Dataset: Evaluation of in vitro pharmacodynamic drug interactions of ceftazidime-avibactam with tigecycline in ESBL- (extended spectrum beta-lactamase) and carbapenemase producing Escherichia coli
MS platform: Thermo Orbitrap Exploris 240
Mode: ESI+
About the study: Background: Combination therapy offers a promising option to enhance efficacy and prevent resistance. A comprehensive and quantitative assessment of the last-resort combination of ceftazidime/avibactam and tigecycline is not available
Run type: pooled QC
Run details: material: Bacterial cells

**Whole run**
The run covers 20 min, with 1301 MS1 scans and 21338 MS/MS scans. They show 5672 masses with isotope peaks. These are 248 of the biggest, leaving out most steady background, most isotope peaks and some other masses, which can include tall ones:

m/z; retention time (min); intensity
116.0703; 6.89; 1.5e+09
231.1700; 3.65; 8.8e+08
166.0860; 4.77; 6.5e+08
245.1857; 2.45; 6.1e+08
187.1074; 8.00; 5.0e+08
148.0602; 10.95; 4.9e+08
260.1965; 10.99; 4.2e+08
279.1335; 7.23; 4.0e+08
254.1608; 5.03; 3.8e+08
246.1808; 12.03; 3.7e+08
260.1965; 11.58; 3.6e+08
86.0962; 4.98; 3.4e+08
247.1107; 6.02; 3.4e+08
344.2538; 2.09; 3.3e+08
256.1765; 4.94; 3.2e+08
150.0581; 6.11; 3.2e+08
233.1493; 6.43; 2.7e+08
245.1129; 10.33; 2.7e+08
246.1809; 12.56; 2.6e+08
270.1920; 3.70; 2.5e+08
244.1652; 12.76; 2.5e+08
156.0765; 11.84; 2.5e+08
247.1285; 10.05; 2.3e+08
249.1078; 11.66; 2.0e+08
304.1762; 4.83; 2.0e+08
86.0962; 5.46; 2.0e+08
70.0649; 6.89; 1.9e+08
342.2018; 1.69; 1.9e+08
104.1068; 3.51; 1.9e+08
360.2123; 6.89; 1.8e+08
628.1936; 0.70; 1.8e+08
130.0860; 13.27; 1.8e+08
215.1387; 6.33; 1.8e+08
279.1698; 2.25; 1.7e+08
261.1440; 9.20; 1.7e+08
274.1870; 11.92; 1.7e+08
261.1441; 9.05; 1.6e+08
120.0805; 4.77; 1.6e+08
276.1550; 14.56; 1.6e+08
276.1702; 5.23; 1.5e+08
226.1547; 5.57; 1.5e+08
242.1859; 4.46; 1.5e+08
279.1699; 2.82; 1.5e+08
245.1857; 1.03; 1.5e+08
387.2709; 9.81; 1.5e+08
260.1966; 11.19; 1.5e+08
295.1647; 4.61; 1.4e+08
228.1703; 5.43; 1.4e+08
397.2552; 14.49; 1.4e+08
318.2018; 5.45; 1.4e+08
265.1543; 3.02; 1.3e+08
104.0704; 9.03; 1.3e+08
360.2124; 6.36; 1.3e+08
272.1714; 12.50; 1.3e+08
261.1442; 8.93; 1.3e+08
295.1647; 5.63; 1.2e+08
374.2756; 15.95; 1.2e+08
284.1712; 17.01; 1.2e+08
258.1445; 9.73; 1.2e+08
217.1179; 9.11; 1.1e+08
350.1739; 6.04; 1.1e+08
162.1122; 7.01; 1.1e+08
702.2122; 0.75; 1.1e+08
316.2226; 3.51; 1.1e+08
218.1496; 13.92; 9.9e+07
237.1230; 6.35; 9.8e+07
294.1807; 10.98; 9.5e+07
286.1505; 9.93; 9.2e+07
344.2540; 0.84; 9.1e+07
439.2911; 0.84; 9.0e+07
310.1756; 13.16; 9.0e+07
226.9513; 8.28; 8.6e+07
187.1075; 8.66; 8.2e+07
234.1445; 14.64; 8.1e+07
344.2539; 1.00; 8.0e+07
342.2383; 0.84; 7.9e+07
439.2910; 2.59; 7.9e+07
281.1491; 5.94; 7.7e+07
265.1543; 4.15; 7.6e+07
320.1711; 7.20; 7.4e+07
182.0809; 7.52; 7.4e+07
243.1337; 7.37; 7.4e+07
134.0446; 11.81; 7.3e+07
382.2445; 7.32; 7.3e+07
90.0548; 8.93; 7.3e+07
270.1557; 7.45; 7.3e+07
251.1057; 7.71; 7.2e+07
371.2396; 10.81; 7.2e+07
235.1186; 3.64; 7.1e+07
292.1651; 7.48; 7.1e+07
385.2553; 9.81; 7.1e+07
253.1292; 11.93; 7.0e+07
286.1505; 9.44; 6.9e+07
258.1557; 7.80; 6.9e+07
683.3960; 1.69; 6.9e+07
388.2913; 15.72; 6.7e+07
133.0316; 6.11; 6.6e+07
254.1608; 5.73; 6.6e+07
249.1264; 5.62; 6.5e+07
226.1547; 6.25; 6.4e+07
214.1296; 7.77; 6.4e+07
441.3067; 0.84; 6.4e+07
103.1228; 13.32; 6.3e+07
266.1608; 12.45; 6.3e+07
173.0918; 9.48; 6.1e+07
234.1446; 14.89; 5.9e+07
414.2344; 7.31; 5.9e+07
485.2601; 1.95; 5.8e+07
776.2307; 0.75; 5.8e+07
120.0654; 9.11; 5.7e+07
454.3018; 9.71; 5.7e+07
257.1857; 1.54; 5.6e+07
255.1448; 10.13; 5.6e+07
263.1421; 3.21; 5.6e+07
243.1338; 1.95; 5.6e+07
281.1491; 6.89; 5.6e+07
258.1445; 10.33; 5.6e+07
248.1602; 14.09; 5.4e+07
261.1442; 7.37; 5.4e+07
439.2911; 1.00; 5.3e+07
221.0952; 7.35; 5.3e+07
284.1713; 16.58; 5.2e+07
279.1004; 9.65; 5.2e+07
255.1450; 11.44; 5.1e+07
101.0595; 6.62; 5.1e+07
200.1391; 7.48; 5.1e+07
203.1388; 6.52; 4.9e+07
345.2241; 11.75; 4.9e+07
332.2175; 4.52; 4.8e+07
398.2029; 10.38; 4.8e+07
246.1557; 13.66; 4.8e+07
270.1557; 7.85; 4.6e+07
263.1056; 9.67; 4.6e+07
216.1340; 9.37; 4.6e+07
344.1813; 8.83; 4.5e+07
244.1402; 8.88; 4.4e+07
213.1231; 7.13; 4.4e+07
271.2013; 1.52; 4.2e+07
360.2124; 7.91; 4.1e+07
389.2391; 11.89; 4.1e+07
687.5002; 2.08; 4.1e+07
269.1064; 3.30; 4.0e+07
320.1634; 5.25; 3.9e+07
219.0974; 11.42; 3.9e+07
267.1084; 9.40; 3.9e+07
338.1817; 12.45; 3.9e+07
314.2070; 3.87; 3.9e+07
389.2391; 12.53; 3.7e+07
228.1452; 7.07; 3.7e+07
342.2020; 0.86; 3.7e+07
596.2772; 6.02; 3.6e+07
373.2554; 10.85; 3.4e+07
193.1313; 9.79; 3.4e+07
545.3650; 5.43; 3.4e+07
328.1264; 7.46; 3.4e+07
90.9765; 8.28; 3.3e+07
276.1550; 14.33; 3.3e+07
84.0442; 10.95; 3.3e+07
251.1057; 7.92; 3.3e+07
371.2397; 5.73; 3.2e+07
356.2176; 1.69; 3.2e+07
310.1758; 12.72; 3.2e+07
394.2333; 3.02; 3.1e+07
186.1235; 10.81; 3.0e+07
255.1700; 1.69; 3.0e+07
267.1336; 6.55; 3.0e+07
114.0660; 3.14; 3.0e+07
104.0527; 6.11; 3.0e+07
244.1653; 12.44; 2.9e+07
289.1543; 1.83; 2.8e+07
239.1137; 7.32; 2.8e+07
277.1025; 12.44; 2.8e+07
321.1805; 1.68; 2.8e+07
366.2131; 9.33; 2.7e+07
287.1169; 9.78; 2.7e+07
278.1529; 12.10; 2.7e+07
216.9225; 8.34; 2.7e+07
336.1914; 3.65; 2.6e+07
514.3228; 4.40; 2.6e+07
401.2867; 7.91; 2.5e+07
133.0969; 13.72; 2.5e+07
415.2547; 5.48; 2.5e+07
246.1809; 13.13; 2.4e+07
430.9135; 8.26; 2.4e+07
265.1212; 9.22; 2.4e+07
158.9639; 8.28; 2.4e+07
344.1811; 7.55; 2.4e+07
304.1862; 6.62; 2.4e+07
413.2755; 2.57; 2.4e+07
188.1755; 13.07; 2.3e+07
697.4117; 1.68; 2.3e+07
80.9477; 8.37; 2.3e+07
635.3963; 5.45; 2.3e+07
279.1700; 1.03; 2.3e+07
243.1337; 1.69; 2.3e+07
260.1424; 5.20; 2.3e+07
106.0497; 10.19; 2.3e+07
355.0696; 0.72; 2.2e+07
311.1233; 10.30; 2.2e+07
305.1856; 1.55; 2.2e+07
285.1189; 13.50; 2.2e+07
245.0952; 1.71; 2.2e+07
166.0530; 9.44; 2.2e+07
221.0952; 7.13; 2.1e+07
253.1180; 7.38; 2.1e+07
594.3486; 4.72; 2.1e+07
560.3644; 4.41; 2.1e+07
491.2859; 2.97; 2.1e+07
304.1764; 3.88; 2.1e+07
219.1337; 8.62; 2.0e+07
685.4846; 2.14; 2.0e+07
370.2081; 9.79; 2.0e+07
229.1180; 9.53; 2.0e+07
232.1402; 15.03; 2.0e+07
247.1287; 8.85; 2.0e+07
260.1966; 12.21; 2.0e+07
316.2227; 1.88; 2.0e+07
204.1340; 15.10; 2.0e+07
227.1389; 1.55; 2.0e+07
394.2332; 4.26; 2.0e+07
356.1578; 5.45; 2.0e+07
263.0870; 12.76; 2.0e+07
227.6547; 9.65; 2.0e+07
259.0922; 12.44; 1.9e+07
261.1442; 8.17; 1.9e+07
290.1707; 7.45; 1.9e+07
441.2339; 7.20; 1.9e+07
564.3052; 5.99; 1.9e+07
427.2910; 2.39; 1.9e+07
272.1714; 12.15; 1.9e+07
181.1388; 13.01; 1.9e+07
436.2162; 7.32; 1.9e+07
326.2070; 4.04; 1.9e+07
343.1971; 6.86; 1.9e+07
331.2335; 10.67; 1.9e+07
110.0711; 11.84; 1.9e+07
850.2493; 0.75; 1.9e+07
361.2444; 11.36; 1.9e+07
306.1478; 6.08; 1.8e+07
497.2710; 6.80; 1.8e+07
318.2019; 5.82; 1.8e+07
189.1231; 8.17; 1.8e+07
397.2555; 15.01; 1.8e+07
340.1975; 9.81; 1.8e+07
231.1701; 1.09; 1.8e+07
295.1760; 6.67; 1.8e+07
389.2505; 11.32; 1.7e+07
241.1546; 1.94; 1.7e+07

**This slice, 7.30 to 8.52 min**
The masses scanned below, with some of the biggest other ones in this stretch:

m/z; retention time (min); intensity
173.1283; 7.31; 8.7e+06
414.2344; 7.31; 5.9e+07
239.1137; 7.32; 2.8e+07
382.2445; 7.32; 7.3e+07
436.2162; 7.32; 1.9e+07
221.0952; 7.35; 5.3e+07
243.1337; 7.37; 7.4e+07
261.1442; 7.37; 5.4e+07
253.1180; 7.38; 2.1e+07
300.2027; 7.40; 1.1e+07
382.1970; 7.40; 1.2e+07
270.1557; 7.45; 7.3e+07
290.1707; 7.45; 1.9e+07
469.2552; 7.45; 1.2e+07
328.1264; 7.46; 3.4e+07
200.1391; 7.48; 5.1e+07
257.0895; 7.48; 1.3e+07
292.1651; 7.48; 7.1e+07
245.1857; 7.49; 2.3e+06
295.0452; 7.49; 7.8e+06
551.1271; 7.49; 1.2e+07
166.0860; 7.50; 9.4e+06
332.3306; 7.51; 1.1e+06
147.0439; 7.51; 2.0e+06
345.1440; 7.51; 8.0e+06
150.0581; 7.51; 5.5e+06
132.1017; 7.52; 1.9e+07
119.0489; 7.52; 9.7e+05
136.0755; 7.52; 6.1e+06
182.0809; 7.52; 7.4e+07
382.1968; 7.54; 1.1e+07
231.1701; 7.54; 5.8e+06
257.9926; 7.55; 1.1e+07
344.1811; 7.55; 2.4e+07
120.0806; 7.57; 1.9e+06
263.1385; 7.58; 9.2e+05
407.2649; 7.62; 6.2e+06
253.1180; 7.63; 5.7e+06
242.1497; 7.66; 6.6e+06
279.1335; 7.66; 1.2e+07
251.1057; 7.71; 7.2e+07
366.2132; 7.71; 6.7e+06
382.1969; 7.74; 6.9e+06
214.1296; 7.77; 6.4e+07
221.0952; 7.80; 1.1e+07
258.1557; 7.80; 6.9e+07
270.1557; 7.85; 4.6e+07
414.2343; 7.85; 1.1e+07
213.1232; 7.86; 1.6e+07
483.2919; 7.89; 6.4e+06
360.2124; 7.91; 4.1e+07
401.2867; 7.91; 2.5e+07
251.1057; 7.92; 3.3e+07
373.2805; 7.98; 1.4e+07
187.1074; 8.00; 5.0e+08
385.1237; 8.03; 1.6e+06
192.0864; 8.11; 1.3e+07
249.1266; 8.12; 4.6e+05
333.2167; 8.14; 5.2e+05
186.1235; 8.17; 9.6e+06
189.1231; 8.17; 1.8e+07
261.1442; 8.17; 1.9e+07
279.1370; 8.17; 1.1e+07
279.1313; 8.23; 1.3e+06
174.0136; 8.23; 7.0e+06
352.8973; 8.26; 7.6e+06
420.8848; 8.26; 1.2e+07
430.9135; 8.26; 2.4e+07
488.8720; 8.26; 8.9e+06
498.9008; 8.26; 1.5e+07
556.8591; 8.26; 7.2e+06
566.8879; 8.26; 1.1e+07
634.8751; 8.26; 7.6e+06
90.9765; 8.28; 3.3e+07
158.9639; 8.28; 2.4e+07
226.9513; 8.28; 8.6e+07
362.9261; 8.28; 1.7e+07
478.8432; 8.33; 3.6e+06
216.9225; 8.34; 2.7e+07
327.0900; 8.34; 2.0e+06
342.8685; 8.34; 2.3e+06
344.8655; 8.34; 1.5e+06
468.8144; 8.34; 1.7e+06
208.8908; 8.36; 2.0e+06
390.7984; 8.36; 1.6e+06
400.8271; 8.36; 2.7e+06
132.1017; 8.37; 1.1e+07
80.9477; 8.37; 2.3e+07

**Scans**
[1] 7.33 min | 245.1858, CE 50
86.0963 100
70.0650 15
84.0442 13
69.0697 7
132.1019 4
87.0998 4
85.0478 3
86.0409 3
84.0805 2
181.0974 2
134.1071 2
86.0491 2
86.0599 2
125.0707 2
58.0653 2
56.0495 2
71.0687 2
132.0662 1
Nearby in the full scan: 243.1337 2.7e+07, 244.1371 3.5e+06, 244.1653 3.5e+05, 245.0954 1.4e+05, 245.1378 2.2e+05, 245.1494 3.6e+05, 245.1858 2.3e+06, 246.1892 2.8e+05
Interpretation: Tentatively H-Leu-Ile-OH, CCC(C)C(NC(=O)C(N)CC(C)C)C(=O)O or a related isomer (C12H24N2O3, [M+H]+). Likely class: Carboxylic acids and derivatives.
Fragment ions: 69.0697 = C5H9+; 70.0650 = C4H8N+; 84.0442 = C4H6NO+; 86.0963 = C5H12N+

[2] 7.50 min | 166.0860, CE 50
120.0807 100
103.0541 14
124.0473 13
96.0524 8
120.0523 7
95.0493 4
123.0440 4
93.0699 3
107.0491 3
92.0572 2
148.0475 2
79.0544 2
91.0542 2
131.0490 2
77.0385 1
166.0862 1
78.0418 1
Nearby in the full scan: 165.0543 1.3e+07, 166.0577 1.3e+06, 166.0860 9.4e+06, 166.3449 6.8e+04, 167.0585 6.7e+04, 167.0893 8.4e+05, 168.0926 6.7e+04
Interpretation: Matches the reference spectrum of Phenylalanine. Formula C9H11NO2, ion [M+H]+, structure NC(Cc1ccccc1)C(=O)O. A positional isomer or stereoisomer could give the same spectrum. Belongs to Organic acids and derivatives / Carboxylic acids and derivatives.
Fragment ions: 79.0544 = C6H7+; 91.0542 = C7H7+; 93.0699 = C7H9+; 103.0541 = C8H7+; 107.0491 = C7H7O+; 120.0807 = C8H10N+; 131.0490 = C9H7O+; 166.0862 = C9H12NO2+ (precursor)

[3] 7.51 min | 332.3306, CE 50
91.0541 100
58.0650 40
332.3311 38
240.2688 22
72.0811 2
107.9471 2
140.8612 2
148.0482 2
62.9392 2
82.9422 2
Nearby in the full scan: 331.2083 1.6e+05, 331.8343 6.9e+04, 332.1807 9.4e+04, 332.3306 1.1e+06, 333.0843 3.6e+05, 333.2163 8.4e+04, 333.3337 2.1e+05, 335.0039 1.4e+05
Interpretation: The ion is C23H42N+. Likely class: Benzene and substituted derivatives.
Fragment ions: 58.0650 = C3H8N+; 91.0541 = C7H7+; 240.2688 = C16H34N+; 332.3311 = C23H42N+ (precursor)

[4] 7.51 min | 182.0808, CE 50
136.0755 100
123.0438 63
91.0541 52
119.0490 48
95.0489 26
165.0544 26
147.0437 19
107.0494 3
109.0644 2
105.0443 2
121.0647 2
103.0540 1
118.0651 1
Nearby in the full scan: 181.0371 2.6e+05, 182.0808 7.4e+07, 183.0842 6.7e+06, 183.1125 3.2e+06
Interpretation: Neutral formula C9H11NO3 ([M+H]+); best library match Tyrosine, SMILES O=C(O)C(N)Cc1ccc(O)cc1. Compound class: Carboxylic acids and derivatives.
Fragment ions: 91.0541 = C7H7+; 95.0489 = C6H7O+; 103.0540 = C8H7+; 107.0494 = C7H7O+; 109.0644 = C7H9O+; 118.0651 = C8H8N+; 119.0490 = C8H7O+; 121.0647 = C8H9O+; 123.0438 = C7H7O2+; 136.0755 = C8H10NO+; 147.0437 = C9H7O2+; 165.0544 = C9H9O3+

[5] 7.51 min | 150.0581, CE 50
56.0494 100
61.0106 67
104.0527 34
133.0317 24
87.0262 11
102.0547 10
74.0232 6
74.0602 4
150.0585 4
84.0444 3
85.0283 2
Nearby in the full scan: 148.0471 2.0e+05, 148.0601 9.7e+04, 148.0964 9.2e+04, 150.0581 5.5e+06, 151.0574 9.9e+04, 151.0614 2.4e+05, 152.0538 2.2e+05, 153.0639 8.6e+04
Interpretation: Methionine, C5H11NO2S, [M+H]+, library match (level 2). SMILES CSCCC(N)C(=O)O. Class: Carboxylic acids and derivatives.
Fragment ions: 56.0494 = C3H6N+; 61.0106 = C2H5S+; 74.0232 = C2H4NO2+; 74.0602 = C3H8NO+; 84.0444 = C4H6NO+; 85.0283 = C4H5O2+; 87.0262 = C4H7S+; 102.0547 = C4H8NO2+; 104.0527 = C4H10NS+; 133.0317 = C5H9O2S+; 150.0585 = C5H12NO2S+ (precursor)

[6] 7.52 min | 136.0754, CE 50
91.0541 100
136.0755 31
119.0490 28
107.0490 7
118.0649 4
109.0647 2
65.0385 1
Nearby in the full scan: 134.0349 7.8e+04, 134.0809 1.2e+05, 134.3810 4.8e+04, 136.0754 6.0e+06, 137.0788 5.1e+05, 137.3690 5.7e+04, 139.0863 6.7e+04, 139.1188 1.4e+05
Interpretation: Comes out with scan 4, whose fragments include this mass, so it may be a piece broken off in the ion source. Without that clue: The ion is C8H10NO+. Possibly formed in the source.
Fragment ions: 91.0541 = C7H7+; 107.0490 = C7H7O+; 119.0490 = C8H7O+; 136.0755 = C8H10NO+ (precursor)

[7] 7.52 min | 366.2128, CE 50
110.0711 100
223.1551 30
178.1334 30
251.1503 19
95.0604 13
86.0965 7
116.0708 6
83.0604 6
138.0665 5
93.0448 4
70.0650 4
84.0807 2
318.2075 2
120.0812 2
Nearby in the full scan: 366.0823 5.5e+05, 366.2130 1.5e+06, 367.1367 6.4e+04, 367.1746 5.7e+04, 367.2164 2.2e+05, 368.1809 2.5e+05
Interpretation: Ion C17H28N5O4+, likely [M+H]+ of C17H27N5O4; structure open. Likely class: Carboxylic acids and derivatives.
Fragment ions: 83.0604 = C4H7N2+; 86.0965 = C5H12N+; 93.0448 = C5H5N2+; 95.0604 = C5H7N2+; 110.0711 = C5H8N3+; 116.0708 = C5H10NO2+; 138.0665 = C6H8N3O+; 178.1334 = C10H16N3+; 223.1551 = C11H19N4O+; 251.1503 = C12H19N4O2+
Candidates for C17H27N5O4 [M+H]+, with the chance of each: CC(C)CC(NC(=O)C(N)Cc1cnc[nH]1)C(=O)N1CCCC1C(=O)O (44%); CCC(C)C(NC(=O)C(N)Cc1cnc[nH]1)C(=O)N1CCCC1C(=O)O (16%); other (40%)

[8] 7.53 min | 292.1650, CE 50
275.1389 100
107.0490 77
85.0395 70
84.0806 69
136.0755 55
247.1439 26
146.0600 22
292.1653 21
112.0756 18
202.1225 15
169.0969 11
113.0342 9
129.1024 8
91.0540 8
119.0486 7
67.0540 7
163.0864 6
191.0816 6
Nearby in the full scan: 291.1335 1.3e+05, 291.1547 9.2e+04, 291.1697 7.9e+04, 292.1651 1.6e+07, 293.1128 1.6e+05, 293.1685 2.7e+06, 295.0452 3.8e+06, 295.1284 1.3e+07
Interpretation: The ion is C15H22N3O3+. Likely class: Carboxylic acids and derivatives.
Fragment ions: 67.0540 = C5H7+; 84.0806 = C5H10N+; 85.0395 = C3H5N2O+; 91.0540 = C7H7+; 107.0490 = C7H7O+; 112.0756 = C6H10NO+; 113.0342 = C4H5N2O2+; 119.0486 = C8H7O+; 129.1024 = C6H13N2O+; 136.0755 = C8H10NO+; 146.0600 = C9H8NO+; 163.0864 = C9H11N2O+; 169.0969 = C8H13N2O2+; 191.0816 = C10H11N2O2+; 202.1225 = C13H16NO+; 247.1439 = C14H19N2O2+; 275.1389 = C15H19N2O3+; 292.1653 = C15H22N3O3+ (precursor)

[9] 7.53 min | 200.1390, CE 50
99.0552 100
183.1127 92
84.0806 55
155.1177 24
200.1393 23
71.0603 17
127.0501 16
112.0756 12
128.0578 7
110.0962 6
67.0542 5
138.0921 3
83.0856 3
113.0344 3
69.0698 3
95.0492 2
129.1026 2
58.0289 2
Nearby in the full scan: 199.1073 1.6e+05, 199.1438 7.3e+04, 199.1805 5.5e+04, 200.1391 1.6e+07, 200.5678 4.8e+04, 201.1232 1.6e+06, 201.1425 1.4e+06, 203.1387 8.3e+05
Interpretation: The ion is C9H18N3O2+. Likely class: Carboxylic acids and derivatives.
Fragment ions: 67.0542 = C5H7+; 71.0603 = C3H7N2+; 84.0806 = C5H10N+; 99.0552 = C4H7N2O+; 110.0962 = C7H12N+; 112.0756 = C6H10NO+; 127.0501 = C5H7N2O2+; 155.1177 = C8H15N2O+; 183.1127 = C9H15N2O2+; 200.1393 = C9H18N3O2+ (precursor)
Candidates for C9H17N3O2 [M+H]+, with the chance of each: 3-(4-aminobutyl)-6-methylpiperazine-2,5-dione, CC1NC(=O)C(CCCCN)NC1=O (27%); other (73%)

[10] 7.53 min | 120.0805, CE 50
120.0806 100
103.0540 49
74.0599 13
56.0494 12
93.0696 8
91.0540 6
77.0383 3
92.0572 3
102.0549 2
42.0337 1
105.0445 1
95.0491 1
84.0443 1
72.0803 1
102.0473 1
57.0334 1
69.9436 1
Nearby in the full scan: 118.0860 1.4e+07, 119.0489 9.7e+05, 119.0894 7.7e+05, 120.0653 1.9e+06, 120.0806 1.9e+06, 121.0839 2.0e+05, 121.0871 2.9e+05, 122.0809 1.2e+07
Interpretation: The ion is C8H10N+. Possibly formed in the source.
Fragment ions: 56.0494 = C3H6N+; 77.0383 = C6H5+; 91.0540 = C7H7+; 93.0696 = C7H9+; 103.0540 = C8H7+; 120.0806 = C8H10N+ (precursor)

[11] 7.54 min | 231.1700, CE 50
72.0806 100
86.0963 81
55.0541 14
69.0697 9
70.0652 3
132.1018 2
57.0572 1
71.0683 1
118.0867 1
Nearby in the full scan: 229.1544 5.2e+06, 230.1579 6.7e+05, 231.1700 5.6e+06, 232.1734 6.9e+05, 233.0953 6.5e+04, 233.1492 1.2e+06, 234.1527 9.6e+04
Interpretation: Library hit: ValylIsoleucine; C11H22N2O3; [M+H]+; CCC(C)C(NC(=O)C(N)C(C)C)C(=O)O. Regioisomers cannot be ruled out by MS2. (Organic acids and derivatives / Carboxylic acids and derivatives).
Fragment ions: 55.0541 = C4H7+; 70.0652 = C4H8N+; 72.0806 = C4H10N+; 86.0963 = C5H12N+; 132.1018 = C6H14NO2+

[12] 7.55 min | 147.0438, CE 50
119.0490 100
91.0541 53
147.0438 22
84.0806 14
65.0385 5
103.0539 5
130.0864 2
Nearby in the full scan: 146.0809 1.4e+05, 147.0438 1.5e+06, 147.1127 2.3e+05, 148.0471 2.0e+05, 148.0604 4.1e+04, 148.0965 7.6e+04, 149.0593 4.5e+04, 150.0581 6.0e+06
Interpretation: Appears at about the same time as scan 4, whose fragments include this mass, so it may be a piece formed before the scan. Without that clue: Precursor ion composition C9H7O2+; no structure assigned.
Fragment ions: 65.0385 = C5H5+; 91.0541 = C7H7+; 103.0539 = C8H7+; 119.0490 = C8H7O+; 147.0438 = C9H7O2+ (precursor)

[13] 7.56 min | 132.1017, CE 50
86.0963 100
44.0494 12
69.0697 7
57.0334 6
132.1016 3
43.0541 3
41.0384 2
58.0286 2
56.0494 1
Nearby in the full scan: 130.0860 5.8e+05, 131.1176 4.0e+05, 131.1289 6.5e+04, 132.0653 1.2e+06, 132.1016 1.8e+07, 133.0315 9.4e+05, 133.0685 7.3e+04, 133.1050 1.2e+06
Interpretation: Tentative: Leucine (C6H13NO2, [M+H]+), CC(C)CC(N)C(=O)O, or a close isomer. Alternative with the same formula: Norleucine (CCCCC(N)C(=O)O). Class: Organic acids and derivatives / Carboxylic acids and derivatives.
Fragment ions: 41.0384 = C3H5+; 43.0541 = C3H7+; 44.0494 = C2H6N+; 69.0697 = C5H9+; 86.0963 = C5H12N+; 132.1016 = C6H14NO2+ (precursor)

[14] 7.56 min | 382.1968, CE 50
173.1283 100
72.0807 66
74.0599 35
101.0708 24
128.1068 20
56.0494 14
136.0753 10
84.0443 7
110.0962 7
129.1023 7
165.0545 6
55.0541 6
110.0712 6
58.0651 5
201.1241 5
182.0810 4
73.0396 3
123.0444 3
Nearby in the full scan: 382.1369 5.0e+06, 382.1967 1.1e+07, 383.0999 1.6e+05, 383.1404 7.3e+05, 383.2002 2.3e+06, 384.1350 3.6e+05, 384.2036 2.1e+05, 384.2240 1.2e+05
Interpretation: Ion C18H28N3O6+, likely [M+H]+ of C18H27N3O6; structure open. Likely class: Polypeptides.
Fragment ions: 55.0541 = C4H7+; 56.0494 = C3H6N+; 58.0651 = C3H8N+; 72.0807 = C4H10N+; 74.0599 = C3H8NO+; 84.0443 = C4H6NO+; 101.0708 = C4H9N2O+; 110.0712 = C5H8N3+; 110.0962 = C7H12N+; 128.1068 = C7H14NO+; 129.1023 = C6H13N2O+; 136.0753 = C8H10NO+; 165.0545 = C9H9O3+; 173.1283 = C8H17N2O2+
Candidates for C18H27N3O6 [M+H]+, with the chance of each: Thr-Val-Tyr, CC(C)C(NC(=O)C(N)C(C)O)C(=O)NC(Cc1ccc(O)cc1)C(=O)O (50%); Val-Thr-Tyr, CC(C)C(N)C(=O)NC(C(=O)NC(Cc1ccc(O)cc1)C(=O)O)C(C)O (4%); other (46%)

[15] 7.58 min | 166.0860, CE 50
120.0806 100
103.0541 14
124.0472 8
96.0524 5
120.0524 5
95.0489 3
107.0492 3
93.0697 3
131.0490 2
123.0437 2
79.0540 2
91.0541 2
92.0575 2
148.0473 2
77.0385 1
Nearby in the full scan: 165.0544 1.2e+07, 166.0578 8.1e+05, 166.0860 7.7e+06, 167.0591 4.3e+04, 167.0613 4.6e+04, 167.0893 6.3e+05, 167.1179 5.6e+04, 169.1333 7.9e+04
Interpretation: Level 2: Phenylalanine | C9H11NO2 | [M+H]+ | NC(Cc1ccccc1)C(=O)O. (Organic acids and derivatives / Carboxylic acids and derivatives).
Fragment ions: 79.0540 = C6H7+; 91.0541 = C7H7+; 93.0697 = C7H9+; 103.0541 = C8H7+; 107.0492 = C7H7O+; 120.0806 = C8H10N+; 131.0490 = C9H7O+

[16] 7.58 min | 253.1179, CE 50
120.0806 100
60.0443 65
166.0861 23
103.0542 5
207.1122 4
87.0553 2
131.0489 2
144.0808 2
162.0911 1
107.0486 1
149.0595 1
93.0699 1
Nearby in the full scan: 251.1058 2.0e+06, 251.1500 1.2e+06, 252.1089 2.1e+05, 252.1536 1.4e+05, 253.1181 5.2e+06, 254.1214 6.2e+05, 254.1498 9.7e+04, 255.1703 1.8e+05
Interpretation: Tentative: Ser-phe (C12H16N2O4, [M+H]+), C(c1ccccc1)C(NC(=O)C(N)CO)C(=O)O, or a close isomer. Belongs to Organic acids and derivatives / Carboxylic acids and derivatives.
Fragment ions: 60.0443 = C2H6NO+; 87.0553 = C3H7N2O+; 120.0806 = C8H10N+; 131.0489 = C9H7O+; 144.0808 = C10H10N+; 149.0595 = C9H9O2+; 162.0911 = C10H12NO+; 166.0861 = C9H12NO2+; 207.1122 = C11H15N2O2+

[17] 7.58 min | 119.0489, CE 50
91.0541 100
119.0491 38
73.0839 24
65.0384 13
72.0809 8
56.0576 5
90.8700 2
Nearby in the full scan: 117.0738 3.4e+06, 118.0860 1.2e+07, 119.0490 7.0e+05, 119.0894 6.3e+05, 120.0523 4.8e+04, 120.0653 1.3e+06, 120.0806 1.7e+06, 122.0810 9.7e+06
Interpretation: Appears at about the same time as scan 4, whose fragments include this mass, so it may be a piece formed before the scan. Going by this scan only: The ion is C8H7O+.
Fragment ions: 65.0384 = C5H5+; 91.0541 = C7H7+; 119.0491 = C8H7O+ (precursor)

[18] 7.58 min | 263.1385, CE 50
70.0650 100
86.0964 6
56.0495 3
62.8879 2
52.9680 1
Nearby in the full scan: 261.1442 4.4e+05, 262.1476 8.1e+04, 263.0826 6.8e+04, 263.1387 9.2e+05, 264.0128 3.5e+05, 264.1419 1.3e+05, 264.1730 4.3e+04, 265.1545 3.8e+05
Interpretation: Best ion formula, uncertain: C14H19N2O3+.
Fragment ions: 70.0650 = C4H8N+; 86.0964 = C5H12N+

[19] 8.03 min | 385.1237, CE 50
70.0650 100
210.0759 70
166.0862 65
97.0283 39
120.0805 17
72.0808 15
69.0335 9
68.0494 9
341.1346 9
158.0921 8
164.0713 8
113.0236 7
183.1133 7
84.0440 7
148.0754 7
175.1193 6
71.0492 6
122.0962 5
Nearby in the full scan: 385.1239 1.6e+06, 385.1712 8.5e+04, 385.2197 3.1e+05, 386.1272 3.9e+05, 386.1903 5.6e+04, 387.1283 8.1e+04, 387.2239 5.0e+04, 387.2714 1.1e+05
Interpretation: Best formula C16H20N2O9 as [M+H]+; not identified further.
Fragment ions: 68.0494 = C4H6N+; 69.0335 = C4H5O+; 70.0650 = C4H8N+; 71.0492 = C4H7O+; 72.0808 = C4H10N+; 84.0440 = C4H6NO+; 97.0283 = C5H5O2+; 113.0236 = C5H5O3+; 120.0805 = C8H10N+; 122.0962 = C8H12N+; 148.0754 = C9H10NO+; 164.0713 = C9H10NO2+; 166.0862 = C9H12NO2+; 183.1133 = C9H15N2O2+; 210.0759 = C10H12NO4+; 341.1346 = C15H21N2O7+

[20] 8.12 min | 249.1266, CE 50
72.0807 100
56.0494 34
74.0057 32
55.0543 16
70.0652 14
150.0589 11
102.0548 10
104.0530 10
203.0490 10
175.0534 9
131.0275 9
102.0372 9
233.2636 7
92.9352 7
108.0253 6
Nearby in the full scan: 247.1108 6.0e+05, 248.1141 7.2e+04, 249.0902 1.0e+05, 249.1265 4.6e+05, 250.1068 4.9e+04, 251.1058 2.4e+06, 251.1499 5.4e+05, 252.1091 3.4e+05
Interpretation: Ion C10H21N2O3S+, likely [M+H]+ of C10H20N2O3S; structure open. Likely class: Carboxylic acids and derivatives.
Fragment ions: 55.0543 = C4H7+; 56.0494 = C3H6N+; 70.0652 = C4H8N+; 72.0807 = C4H10N+; 74.0057 = C2H4NS+; 102.0372 = C4H8NS+; 102.0548 = C4H8NO2+; 104.0530 = C4H10NS+; 131.0275 = C4H7N2OS+; 150.0589 = C5H12NO2S+; 175.0534 = C6H11N2O2S+

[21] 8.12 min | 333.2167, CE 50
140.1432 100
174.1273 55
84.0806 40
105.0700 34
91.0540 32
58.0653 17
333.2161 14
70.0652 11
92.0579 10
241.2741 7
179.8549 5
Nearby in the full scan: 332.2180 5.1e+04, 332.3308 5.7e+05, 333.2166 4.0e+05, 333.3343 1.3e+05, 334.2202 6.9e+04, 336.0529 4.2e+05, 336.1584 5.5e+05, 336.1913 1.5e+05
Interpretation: Ion C19H29N2O3+, likely [M+H]+ of C19H28N2O3; structure open. Likely class: Carboxylic acids and derivatives.
Fragment ions: 58.0653 = C3H8N+; 70.0652 = C4H8N+; 84.0806 = C5H10N+; 91.0540 = C7H7+; 105.0700 = C8H9+; 140.1432 = C9H18N+; 174.1273 = C12H16N+; 333.2161 = C19H29N2O3+ (precursor)
Candidates for C19H28N2O3 [M+H]+, with the chance of each: CCCCCN1CCCC1C(=O)NC(Cc1ccccc1)C(=O)O (10%); other (90%)

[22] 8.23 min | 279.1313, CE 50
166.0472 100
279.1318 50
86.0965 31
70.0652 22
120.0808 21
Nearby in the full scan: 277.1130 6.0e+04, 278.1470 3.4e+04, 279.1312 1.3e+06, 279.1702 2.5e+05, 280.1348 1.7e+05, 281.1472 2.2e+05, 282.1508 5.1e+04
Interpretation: The ion is C12H20N2NaO4+. This ion alone may not settle the call.
Fragment ions: 70.0652 = C4H8N+; 86.0965 = C5H12N+; 120.0808 = C8H10N+; 166.0472 = C6H9NNaO3+; 279.1318 = C12H20N2NaO4+ (precursor)

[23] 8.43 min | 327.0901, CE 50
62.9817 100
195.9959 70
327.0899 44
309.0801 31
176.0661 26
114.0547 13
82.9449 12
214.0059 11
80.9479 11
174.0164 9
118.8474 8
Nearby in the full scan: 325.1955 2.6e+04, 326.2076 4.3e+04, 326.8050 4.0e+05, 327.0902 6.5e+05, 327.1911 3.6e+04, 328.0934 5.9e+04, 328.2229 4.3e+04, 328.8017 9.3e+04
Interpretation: Mass differences fit H2O to 309.0801. Low-mass fragments fit 114.0547 C5H8NO2+.

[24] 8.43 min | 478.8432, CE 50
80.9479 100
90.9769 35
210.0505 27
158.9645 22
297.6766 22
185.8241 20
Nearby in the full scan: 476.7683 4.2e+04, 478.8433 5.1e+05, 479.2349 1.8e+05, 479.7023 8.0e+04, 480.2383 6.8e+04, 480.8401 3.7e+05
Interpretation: Reads as inorganic or metal-containing ion.

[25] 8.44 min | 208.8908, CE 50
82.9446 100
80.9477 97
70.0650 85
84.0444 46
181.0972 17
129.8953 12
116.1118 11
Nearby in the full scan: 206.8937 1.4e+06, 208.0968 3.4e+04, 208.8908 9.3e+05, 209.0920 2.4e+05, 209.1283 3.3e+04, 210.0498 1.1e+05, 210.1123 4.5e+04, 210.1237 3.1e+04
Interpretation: Unassigned.

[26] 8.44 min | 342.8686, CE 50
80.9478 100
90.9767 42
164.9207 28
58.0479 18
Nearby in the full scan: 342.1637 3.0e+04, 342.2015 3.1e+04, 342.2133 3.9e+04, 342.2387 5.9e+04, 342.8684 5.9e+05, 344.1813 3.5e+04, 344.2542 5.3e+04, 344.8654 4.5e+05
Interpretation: Likely salt cluster ion: C3H3O6Cl2Na6+.

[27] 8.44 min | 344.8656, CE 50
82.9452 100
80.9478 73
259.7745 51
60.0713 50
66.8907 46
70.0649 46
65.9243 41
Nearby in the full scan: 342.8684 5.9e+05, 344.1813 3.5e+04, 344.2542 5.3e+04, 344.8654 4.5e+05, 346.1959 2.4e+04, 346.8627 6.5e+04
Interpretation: Reads as inorganic or metal-containing ion. This scan alone may not settle the call.

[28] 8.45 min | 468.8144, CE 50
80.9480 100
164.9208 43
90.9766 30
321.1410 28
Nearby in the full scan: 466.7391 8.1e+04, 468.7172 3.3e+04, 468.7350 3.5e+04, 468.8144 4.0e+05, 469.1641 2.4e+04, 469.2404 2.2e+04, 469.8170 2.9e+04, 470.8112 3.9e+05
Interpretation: Reads as inorganic or metal-containing ion. This scan alone may not settle the call.

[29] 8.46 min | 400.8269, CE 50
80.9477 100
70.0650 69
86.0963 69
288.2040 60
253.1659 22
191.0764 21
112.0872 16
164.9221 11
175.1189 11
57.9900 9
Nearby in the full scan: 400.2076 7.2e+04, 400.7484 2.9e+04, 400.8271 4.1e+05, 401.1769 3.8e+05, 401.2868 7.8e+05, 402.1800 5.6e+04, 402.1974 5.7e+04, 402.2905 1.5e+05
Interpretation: Reads as inorganic or metal-containing ion. This scan alone may not settle the call. The spectrum may be mixed.

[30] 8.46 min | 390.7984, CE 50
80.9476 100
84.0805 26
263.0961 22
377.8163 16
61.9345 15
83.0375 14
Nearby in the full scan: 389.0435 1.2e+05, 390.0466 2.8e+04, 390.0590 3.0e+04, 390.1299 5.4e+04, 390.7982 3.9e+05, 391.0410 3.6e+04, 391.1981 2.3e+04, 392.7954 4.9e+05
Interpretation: Reads as inorganic or metal-containing ion. This scan alone may not settle the call.

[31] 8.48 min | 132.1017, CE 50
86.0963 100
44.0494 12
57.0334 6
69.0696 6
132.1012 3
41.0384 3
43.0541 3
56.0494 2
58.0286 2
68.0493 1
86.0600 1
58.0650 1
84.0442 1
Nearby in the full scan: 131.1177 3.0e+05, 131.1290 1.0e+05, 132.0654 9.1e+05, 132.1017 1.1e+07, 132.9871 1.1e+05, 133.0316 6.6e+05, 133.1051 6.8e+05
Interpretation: Level 3: C6H13NO2 | [M+H]+ | Leucine or isomer | C(=O)(O)C(N)CC(C)C Alternative with the same formula: Norleucine (CCCCC(N)C(=O)O). Belongs to Organic acids and derivatives / Carboxylic acids and derivatives.
Fragment ions: 41.0384 = C3H5+; 43.0541 = C3H7+; 44.0494 = C2H6N+; 69.0696 = C5H9+; 86.0963 = C5H12N+; 132.1012 = C6H14NO2+ (precursor)

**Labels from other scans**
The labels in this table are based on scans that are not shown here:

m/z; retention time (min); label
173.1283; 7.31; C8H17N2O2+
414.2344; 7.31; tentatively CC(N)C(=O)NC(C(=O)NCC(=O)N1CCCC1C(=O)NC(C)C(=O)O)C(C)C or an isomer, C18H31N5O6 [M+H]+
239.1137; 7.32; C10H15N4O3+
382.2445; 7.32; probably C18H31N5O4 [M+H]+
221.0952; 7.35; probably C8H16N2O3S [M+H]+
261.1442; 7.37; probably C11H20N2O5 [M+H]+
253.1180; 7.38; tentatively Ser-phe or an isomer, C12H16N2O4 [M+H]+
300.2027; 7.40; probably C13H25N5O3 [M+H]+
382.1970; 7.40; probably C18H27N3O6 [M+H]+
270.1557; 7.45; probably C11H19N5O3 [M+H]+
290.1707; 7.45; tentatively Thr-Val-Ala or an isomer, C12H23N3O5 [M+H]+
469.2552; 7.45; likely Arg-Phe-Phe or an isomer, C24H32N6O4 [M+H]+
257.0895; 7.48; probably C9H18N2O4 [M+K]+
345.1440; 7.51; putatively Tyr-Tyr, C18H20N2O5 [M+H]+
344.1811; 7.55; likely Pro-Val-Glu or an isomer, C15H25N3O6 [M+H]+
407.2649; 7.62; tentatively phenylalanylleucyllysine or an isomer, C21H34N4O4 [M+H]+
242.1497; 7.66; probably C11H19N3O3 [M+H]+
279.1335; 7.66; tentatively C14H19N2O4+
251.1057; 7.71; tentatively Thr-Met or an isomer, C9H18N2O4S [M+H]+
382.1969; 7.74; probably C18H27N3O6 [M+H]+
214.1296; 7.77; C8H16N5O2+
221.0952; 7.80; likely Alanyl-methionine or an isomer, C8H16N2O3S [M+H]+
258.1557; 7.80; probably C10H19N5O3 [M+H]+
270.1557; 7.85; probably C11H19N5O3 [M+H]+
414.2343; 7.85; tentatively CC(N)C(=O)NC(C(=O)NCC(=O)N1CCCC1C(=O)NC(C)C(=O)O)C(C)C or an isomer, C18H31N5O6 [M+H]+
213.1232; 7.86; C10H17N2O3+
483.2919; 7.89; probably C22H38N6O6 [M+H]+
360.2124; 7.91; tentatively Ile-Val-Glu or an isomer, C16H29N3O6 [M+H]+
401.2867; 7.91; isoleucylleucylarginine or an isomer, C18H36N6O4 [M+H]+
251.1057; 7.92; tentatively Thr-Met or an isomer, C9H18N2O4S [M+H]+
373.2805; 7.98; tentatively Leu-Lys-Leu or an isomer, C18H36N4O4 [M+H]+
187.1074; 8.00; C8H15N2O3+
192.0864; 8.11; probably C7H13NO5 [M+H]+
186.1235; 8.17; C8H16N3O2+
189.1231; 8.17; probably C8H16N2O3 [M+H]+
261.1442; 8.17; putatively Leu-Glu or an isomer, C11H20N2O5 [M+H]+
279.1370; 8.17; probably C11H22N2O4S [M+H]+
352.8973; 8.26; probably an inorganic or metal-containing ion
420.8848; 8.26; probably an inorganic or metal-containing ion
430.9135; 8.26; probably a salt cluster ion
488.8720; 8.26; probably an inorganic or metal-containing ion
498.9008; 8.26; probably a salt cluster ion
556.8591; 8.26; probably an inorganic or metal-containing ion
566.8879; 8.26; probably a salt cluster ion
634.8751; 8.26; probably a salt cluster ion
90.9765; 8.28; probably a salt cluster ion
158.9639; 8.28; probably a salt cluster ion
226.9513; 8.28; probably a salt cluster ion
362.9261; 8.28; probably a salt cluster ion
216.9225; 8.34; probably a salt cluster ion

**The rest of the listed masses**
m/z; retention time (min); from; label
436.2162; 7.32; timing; probably [M+Na]+ of the molecule that gives 414.2344 (C18H31N5O6)
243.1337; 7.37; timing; probably [M+H-H2O]+ of the molecule that gives 261.1442 (C11H20N2O5)
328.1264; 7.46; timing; probably [M+K]+ of the molecule that gives 290.1707 (tentatively Thr-Val-Ala or an isomer)
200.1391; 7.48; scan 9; C9H18N3O2+
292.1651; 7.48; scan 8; C15H22N3O3+
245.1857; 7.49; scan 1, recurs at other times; tentatively H-Leu-Ile-OH or an isomer, C12H24N2O3 [M+H]+ (perhaps background, or a peak's tail)
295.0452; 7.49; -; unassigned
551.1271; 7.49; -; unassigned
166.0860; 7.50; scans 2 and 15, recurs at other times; putatively Phenylalanine, C9H11NO2 [M+H]+ (perhaps background, or a peak's tail)
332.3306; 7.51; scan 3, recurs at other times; C23H42N+ (perhaps background, or a peak's tail)
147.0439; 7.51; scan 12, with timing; C9H7O2+, probably an in-source fragment of the molecule that gives 182.0809 (putatively Tyrosine)
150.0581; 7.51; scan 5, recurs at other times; putatively Methionine, C5H11NO2S [M+H]+ (perhaps background, or a peak's tail)
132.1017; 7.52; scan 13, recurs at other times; tentatively Leucine or an isomer, C6H13NO2 [M+H]+ (perhaps background, or a peak's tail)
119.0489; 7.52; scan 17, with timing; C8H7O+, probably an in-source fragment of the molecule that gives 182.0809 (putatively Tyrosine)
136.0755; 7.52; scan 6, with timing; C8H10NO+, probably an in-source fragment of the molecule that gives 182.0809 (putatively Tyrosine)
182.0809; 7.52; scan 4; putatively Tyrosine, C9H11NO3 [M+H]+
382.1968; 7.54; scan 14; probably C18H27N3O6 [M+H]+
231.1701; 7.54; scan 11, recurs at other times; putatively ValylIsoleucine or an isomer, C11H22N2O3 [M+H]+ (perhaps background, or a peak's tail)
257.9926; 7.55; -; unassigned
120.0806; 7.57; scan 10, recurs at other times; C8H10N+ (perhaps background, or a peak's tail)
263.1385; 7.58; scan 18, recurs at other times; tentatively C14H19N2O3+ (perhaps background, or a peak's tail)
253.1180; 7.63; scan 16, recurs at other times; tentatively Ser-phe or an isomer, C12H16N2O4 [M+H]+ (perhaps background, or a peak's tail)
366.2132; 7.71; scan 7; probably C17H27N5O4 [M+H]+
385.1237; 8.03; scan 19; probably C16H20N2O9 [M+H]+
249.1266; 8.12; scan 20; probably C10H20N2O3S [M+H]+
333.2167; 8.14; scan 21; probably C19H28N2O3 [M+H]+
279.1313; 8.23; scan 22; probably C12H20N2NaO4+
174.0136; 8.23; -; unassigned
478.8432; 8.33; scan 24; probably an inorganic or metal-containing ion
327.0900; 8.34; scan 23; unassigned
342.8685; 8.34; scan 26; probably a salt cluster ion
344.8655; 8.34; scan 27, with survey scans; probably an isotope peak of 342.8685
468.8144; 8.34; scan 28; probably an inorganic or metal-containing ion
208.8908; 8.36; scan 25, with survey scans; probably an isotope peak of 206.8938
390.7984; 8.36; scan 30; probably an inorganic or metal-containing ion
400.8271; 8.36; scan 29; probably an inorganic or metal-containing ion
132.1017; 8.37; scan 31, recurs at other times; tentatively Leucine or an isomer, C6H13NO2 [M+H]+ (perhaps background, or a peak's tail)
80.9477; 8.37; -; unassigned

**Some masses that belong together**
- At 7.31 min, 2 masses probably come from one molecule, tentatively CC(N)C(=O)NC(C(=O)NCC(=O)N1CCCC1C(=O)NC(C)C(=O)O)C(C)C or an isomer (C18H31N5O6): 414.2344 [M+H]+ and 436.2162 [M+Na]+.
- At 7.37 min, 2 masses probably come from one molecule, C11H20N2O5: 261.1442 [M+H]+ and 243.1337 [M+H-H2O]+.
- At 7.45 min, 2 masses probably come from one molecule, tentatively Thr-Val-Ala or an isomer (C12H23N3O5): 290.1707 [M+H]+ and 328.1264 [M+K]+.
- At 7.52 min, 4 masses probably come from one molecule, putatively Tyrosine (C9H11NO3): 182.0809 [M+H]+, 119.0489 fragment, 136.0755 fragment and 147.0439 fragment.